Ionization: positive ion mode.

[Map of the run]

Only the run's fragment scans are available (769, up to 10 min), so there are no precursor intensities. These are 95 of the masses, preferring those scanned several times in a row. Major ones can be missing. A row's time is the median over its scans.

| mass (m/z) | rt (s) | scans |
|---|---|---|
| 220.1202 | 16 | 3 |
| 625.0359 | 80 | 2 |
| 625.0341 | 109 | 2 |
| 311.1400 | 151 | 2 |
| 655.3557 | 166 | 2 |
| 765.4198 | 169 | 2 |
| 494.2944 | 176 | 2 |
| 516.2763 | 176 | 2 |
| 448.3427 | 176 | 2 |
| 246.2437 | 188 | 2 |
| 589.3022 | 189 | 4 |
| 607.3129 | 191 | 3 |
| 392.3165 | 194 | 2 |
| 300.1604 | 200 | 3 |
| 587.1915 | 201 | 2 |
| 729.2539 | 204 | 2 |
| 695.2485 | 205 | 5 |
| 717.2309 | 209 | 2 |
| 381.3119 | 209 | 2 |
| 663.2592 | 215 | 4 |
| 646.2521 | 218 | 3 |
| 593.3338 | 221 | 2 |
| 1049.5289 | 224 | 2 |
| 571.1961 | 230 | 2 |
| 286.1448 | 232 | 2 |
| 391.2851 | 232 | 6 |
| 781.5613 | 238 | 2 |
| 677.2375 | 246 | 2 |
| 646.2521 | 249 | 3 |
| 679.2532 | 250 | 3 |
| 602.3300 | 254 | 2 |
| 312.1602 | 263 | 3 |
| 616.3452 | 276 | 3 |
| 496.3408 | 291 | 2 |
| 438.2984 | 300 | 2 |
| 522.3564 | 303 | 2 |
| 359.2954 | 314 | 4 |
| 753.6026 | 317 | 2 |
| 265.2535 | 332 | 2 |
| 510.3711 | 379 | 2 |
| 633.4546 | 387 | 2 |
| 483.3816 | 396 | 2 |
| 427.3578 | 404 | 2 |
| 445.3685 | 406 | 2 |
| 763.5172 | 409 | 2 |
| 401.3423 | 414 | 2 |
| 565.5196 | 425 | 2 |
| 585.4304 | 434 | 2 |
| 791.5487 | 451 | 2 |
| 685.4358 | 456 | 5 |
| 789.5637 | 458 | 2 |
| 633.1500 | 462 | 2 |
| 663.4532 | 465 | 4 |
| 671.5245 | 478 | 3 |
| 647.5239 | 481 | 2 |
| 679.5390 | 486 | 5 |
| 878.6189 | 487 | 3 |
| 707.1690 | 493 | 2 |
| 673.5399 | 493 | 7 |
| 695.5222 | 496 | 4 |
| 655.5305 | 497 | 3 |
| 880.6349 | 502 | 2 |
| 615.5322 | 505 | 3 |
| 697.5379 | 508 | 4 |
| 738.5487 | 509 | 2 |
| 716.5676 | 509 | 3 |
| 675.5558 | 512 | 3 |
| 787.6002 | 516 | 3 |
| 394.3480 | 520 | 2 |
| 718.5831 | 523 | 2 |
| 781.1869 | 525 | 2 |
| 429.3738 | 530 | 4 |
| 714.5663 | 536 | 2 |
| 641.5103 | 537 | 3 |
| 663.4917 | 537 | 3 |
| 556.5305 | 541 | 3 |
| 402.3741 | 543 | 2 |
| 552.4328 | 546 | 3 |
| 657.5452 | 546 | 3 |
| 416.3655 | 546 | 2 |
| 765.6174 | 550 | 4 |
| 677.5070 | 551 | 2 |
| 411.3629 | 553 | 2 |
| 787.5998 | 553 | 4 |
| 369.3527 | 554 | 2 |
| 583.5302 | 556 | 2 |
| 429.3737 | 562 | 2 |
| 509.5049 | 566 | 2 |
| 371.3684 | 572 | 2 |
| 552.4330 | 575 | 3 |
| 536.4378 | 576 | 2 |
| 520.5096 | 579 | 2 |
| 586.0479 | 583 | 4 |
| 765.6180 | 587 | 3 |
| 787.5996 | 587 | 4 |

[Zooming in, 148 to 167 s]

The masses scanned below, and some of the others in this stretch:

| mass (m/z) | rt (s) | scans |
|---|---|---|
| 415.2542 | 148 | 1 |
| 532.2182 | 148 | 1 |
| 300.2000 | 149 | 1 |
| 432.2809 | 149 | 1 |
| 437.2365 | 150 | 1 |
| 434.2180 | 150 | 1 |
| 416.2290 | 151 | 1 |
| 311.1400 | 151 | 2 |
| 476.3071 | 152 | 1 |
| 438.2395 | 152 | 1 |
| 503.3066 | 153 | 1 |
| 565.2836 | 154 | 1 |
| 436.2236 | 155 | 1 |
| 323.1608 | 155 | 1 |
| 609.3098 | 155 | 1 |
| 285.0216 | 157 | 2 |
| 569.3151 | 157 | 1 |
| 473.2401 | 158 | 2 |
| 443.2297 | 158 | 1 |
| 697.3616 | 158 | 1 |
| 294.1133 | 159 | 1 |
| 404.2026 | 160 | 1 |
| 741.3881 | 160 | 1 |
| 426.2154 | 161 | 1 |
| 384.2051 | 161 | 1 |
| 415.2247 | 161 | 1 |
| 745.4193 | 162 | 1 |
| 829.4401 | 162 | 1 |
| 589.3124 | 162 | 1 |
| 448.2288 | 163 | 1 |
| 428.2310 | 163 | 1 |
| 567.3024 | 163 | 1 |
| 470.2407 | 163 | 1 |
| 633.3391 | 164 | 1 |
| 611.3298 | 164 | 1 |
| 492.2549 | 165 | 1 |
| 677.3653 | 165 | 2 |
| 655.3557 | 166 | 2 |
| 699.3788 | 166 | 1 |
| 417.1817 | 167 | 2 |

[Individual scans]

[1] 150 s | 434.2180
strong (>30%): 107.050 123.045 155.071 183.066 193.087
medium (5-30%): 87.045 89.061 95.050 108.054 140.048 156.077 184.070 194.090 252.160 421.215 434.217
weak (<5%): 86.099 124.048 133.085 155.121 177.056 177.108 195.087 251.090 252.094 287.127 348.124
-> Fragments with one fitting formula: 123.045 C7H7O2+, 107.050 C7H7O+, 95.050 C6H7O+, 89.061 C4H9O2+.

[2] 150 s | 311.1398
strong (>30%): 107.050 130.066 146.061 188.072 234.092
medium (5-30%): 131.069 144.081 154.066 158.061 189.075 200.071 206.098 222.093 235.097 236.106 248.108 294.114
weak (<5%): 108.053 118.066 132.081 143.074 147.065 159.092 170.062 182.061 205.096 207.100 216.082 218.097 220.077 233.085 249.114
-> Tentatively O=C(O)C(Cc1c[nH]c2ccccc12)NCc1ccc(O)cc1 or a related isomer (C18H18N2O3, [M+H]+). (p = 0.51).
Peaks:
- m/z 107.050 C7H7O+
- m/z 130.066 C9H8N+
- m/z 144.081 C10H10N+
- m/z 146.061 C9H8NO+
- m/z 154.066 C11H8N+
- m/z 158.061 C10H8NO+
- m/z 170.062 C11H8NO+
- m/z 188.072 C11H10NO2+
- m/z 200.071 C12H10NO2+
- m/z 206.098 C15H12N+
- m/z 222.093 C15H12NO+ loss of C3H7NO2
- m/z 234.092 C16H12NO+ loss of C2H7NO2
- m/z 248.108 C17H14NO+ loss of CH5NO2
- m/z 294.114 C18H16NO3+ loss of NH3
Chance of each structure for C18H18N2O3 [M+H]+:
- O=C(O)C(Cc1c[nH]c2ccccc12)NCc1ccc(O)cc1 (0.28)
- O=C(O)C(Cc1c[nH]c2ccccc12)NCc1ccccc1O (0.04)
- other (0.68)

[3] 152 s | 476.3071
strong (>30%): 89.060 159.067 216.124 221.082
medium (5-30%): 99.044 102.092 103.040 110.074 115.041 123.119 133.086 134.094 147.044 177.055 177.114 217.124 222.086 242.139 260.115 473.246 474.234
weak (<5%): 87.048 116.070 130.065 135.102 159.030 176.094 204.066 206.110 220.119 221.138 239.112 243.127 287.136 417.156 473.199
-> Ion formula probably C20H46NO11+. Another ion of the same compound would help confirm this. (p = 0.62).
Peaks:
- m/z 89.060 C4H9O2+
- m/z 99.044 C5H7O2+
- m/z 103.040 C4H7O3+
- m/z 147.044 C9H7O2+
- m/z 204.066 C11H10NO3+
- m/z 216.124 C10H18NO4+
- m/z 220.119 C9H18NO5+
- m/z 221.082 C12H13O4+
- m/z 242.139 C12H20NO4+
- m/z 260.115 C11H18NO6+

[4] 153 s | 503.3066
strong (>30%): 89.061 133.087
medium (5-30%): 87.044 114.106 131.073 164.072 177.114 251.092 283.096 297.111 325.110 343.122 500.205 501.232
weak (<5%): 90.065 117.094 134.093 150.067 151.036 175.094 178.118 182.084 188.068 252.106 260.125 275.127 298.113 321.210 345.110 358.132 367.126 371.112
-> Likely undecaethylene glycol, OCCOCCOCCOCCOCCOCCOCCOCCOCCOCCOCCO (C22H46O12, [M+H]+). A better scan would help confirm this. (p = 0.79).
Peaks:
- m/z 87.044 C4H7O2+
- m/z 89.061 C4H9O2+
- m/z 133.087 C6H13O3+
- m/z 177.114 C8H17O4+
- m/z 251.092 C13H15O5+
Chance of each structure for C22H46O12 [M+H]+:
- undecaethylene glycol, OCCOCCOCCOCCOCCOCCOCCOCCOCCOCCOCCO (0.79)
- other (0.21)

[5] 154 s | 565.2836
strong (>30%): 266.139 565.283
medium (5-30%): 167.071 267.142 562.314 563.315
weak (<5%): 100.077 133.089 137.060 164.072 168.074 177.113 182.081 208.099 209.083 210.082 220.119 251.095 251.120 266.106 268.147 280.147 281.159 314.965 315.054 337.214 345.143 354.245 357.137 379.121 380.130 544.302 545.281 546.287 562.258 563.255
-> The ion is C24H46NaO13+. Another ion of the same compound would help confirm this.

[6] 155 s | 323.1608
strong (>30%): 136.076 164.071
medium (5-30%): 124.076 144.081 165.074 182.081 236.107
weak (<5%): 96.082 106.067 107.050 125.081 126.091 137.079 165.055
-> Ion formula probably C16H23N2O5+. (p = 0.51).
Peaks:
- m/z 124.076 C7H10NO+
- m/z 136.076 C8H10NO+
- m/z 144.081 C10H10N+
- m/z 164.071 C9H10NO2+
- m/z 182.081 C9H12NO3+

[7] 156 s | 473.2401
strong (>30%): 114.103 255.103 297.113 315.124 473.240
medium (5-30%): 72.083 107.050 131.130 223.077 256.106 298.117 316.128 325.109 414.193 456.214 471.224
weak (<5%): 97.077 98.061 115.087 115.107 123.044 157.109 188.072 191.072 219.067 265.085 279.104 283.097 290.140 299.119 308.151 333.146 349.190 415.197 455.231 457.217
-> Losses from the precursor: NH3 to 456.214. Formula candidates: C24H33N4O6+ 0.82. If right, neutral C24H32N4O6, [M+H]+. If C24H33N4O6+: fragments: 456.214 C24H30N3O6+, 455.231 C24H31N4O5+, 414.193 C23H28NO6+, 333.146 C17H21N2O5+, 325.109 C19H17O5+, 315.124 C18H19O5+, 297.113 C18H17O4+, 255.103 C16H15O3+, 223.077 C15H11O2+, 219.067 C12H11O4+, 157.109 C6H13N4O+, 131.130 C5H15N4+, 114.103 C5H12N3+, 107.050 C7H7O+, 97.077 C5H9N2+.

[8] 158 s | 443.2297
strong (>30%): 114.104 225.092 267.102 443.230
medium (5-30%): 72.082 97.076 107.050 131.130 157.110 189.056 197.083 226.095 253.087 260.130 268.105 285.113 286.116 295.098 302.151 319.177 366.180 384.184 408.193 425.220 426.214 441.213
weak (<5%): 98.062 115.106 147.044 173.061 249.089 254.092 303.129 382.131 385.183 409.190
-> C23H31N4O5+; most likely C23H30N4O5 as [M+H]+. No structure assigned. (p = 0.89).
Peaks:
- m/z 72.082 C4H10N+
- m/z 97.076 C5H9N2+
- m/z 107.050 C7H7O+
- m/z 114.104 C5H12N3+
- m/z 131.130 C5H15N4+
- m/z 147.044 C9H7O2+
- m/z 157.110 C6H13N4O+
- m/z 173.061 C11H9O2+
- m/z 189.056 C11H9O3+
- m/z 225.092 C15H13O2+
- m/z 249.089 C12H13N2O4+
- m/z 253.087 C16H13O3+
- m/z 260.130 C15H18NO3+
- m/z 267.102 C17H15O3+
- m/z 285.113 C17H17O4+
- m/z 295.098 C18H15O4+
- m/z 302.151 C16H20N3O3+
- m/z 319.177 C16H23N4O3+
- m/z 384.184 C22H26NO5+ loss of CH5N3
- m/z 408.193 C23H26N3O4+ loss of H2O + NH3
- m/z 409.190 C22H25N4O4+
- m/z 425.220 C23H29N4O4+ loss of H2O
- m/z 443.230 C23H31N4O5+ precursor

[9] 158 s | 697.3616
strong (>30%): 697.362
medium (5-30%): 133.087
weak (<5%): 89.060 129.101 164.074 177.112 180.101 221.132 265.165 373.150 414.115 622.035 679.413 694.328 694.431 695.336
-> Fragments with one fitting formula: 133.087 C6H13O3+, 89.060 C4H9O2+. Possible markers: 133.087 (polyethylene glycol unit), 89.060 (polyethylene glycol unit).

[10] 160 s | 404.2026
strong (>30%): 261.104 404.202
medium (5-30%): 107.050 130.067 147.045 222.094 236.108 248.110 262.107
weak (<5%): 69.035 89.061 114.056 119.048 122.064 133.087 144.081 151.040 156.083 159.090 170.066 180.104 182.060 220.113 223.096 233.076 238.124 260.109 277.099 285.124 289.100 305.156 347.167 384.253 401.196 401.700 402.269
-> Fragments with one fitting formula: 144.081 C10H10N+, 133.087 C6H13O3+, 130.067 C9H8N+, 114.056 C5H8NO2+, 107.050 C7H7O+. Possible markers: 130.067 (indole methylene).

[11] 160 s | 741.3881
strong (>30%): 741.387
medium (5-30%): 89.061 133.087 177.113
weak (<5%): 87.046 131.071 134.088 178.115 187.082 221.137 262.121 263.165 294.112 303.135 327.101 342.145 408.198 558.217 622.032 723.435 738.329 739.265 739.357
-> Fragments with one fitting formula: 133.087 C6H13O3+, 89.061 C4H9O2+. Possible markers: 133.087 (polyethylene glycol unit), 89.061 (polyethylene glycol unit).

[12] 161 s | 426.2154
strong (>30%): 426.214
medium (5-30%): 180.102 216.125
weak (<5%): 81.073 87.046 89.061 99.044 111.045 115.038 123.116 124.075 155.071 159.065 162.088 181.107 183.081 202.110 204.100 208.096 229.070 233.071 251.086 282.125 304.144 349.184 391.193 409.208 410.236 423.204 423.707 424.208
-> Ion formula probably C22H28N5O4+. (p = 0.66).
Peaks:
- m/z 99.044 C5H7O2+
- m/z 111.045 C6H7O2+
- m/z 155.071 C8H11O3+
- m/z 162.088 C5H12N3O3+
- m/z 180.102 C10H14NO2+
- m/z 202.110 C10H12N5+
- m/z 204.100 C7H14N3O4+
- m/z 208.096 C9H12N4O2+•
- m/z 233.071 C15H9N2O+
- m/z 282.125 C16H16N3O2+
- m/z 304.144 C16H20N2O4+•

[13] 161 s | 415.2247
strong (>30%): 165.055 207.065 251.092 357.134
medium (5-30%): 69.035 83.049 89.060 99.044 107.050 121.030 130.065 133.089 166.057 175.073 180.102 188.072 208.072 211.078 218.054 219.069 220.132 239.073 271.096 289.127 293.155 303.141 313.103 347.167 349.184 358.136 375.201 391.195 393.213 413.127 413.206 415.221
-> Fragments with one fitting formula: 107.050 C7H7O+, 89.060 C4H9O2+, 69.035 C4H5O+. Possible markers: 89.060 (polyethylene glycol unit).

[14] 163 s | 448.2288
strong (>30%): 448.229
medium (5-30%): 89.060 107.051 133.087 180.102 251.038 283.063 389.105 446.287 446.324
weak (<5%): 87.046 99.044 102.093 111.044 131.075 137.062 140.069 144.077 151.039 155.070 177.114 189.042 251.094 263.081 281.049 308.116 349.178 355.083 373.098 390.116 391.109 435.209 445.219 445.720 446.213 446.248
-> Fragments with one fitting formula: 144.077 C5H10N3O2+, 102.093 C5H12NO+, 89.060 C4H9O2+. Possible markers: 89.060 (polyethylene glycol unit).

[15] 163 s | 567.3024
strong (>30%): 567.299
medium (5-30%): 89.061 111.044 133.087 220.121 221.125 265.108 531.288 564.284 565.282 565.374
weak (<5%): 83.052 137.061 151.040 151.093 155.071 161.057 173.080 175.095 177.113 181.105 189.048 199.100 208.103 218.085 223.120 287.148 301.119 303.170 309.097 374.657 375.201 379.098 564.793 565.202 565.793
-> Fragments with one fitting formula: 133.087 C6H13O3+, 89.061 C4H9O2+. Possible markers: 133.087 (polyethylene glycol unit), 89.061 (polyethylene glycol unit).

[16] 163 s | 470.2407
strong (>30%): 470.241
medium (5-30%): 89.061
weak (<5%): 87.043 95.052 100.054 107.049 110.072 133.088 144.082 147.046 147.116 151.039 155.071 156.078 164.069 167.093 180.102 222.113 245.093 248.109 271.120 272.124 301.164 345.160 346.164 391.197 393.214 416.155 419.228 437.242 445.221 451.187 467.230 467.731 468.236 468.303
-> Fragments with one fitting formula: 156.078 C6H10N3O2+, 144.082 C10H10N+.

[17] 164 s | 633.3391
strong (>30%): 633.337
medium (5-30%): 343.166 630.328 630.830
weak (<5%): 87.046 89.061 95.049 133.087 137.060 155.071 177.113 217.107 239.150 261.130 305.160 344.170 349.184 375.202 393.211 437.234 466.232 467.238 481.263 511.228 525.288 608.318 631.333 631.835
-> Fragments with one fitting formula: 155.071 C8H11O3+, 89.061 C4H9O2+. Possible markers: 89.061 (polyethylene glycol unit).

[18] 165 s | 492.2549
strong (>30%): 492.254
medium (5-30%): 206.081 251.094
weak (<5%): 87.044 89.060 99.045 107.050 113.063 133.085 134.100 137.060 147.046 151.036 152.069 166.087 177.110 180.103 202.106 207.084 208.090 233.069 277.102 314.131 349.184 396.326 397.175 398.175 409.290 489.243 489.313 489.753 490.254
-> Fragments with one fitting formula: 107.050 C7H7O+, 99.045 C5H7O2+, 89.060 C4H9O2+, 87.044 C4H7O2+. Possible markers: 89.060 (polyethylene glycol unit).

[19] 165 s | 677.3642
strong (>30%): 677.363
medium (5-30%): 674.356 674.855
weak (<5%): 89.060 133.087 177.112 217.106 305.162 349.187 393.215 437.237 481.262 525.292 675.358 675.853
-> Fragments with one fitting formula: 133.087 C6H13O3+, 89.060 C4H9O2+. Possible markers: 133.087 (polyethylene glycol unit), 89.060 (polyethylene glycol unit).

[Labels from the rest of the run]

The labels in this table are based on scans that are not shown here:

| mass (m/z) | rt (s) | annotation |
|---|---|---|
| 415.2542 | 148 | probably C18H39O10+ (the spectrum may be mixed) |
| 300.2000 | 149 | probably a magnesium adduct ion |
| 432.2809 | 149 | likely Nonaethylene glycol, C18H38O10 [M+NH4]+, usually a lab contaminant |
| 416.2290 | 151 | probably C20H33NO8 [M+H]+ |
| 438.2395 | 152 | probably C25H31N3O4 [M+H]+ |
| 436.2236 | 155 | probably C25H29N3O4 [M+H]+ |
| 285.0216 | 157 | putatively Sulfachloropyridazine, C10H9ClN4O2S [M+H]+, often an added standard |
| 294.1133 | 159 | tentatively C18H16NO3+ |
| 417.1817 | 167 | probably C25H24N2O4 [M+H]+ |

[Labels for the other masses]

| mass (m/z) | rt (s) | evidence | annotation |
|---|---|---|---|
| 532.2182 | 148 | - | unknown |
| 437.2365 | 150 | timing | probably [M+Na]+ of the molecule that gives 432.2809 (likely Nonaethylene glycol), usually a lab contaminant |
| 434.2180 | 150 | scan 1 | unknown |
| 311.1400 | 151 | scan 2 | tentatively O=C(O)C(Cc1c[nH]c2ccccc12)NCc1ccc(O)cc1 or an isomer, C18H18N2O3 [M+H]+ |
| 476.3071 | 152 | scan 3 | tentatively C20H46NO11+ |
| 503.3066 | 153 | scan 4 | likely undecaethylene glycol, C22H46O12 [M+H]+, usually a lab contaminant |
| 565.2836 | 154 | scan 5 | probably C24H46NaO13+, in a PEG-type series, so probably a contaminant |
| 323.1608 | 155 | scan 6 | tentatively C16H23N2O5+ |
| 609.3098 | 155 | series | probably an ethoxylated polymer, one of a series 44.026 Da apart in neutral mass |
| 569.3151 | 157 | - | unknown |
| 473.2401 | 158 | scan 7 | unknown |
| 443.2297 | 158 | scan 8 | probably C23H30N4O5 [M+H]+ |
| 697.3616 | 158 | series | probably an ethoxylated polymer, one of a series 44.026 Da apart in neutral mass |
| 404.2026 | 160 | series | probably an ethoxylated polymer, one of a series 44.026 Da apart in neutral mass |
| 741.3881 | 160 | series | probably an ethoxylated polymer, one of a series 44.026 Da apart in neutral mass |
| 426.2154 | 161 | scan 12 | tentatively C22H28N5O4+ |
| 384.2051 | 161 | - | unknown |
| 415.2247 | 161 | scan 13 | unknown |
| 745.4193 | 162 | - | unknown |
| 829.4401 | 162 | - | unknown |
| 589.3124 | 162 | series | probably an ethoxylated polymer, one of a series 44.026 Da apart in neutral mass |
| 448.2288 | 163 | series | probably an ethoxylated polymer, one of a series 44.026 Da apart in neutral mass |
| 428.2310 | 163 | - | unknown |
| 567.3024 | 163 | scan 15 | unknown |
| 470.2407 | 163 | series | probably an ethoxylated polymer, one of a series 44.026 Da apart in neutral mass |
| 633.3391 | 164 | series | probably an ethoxylated polymer, one of a series 44.026 Da apart in neutral mass |
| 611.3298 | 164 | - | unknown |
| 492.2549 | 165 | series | probably an ethoxylated polymer, one of a series 44.026 Da apart in neutral mass |
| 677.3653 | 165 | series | probably an ethoxylated polymer, one of a series 44.026 Da apart in neutral mass |
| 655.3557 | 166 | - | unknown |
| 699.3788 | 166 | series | probably an ethoxylated polymer, one of a series 44.026 Da apart in neutral mass |

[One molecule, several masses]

- At 149 s, 2 masses probably come from one molecule, likely Nonaethylene glycol (C18H38O10), usually a lab contaminant: 432.2809 [M+NH4]+ and 437.2365 [M+Na]+.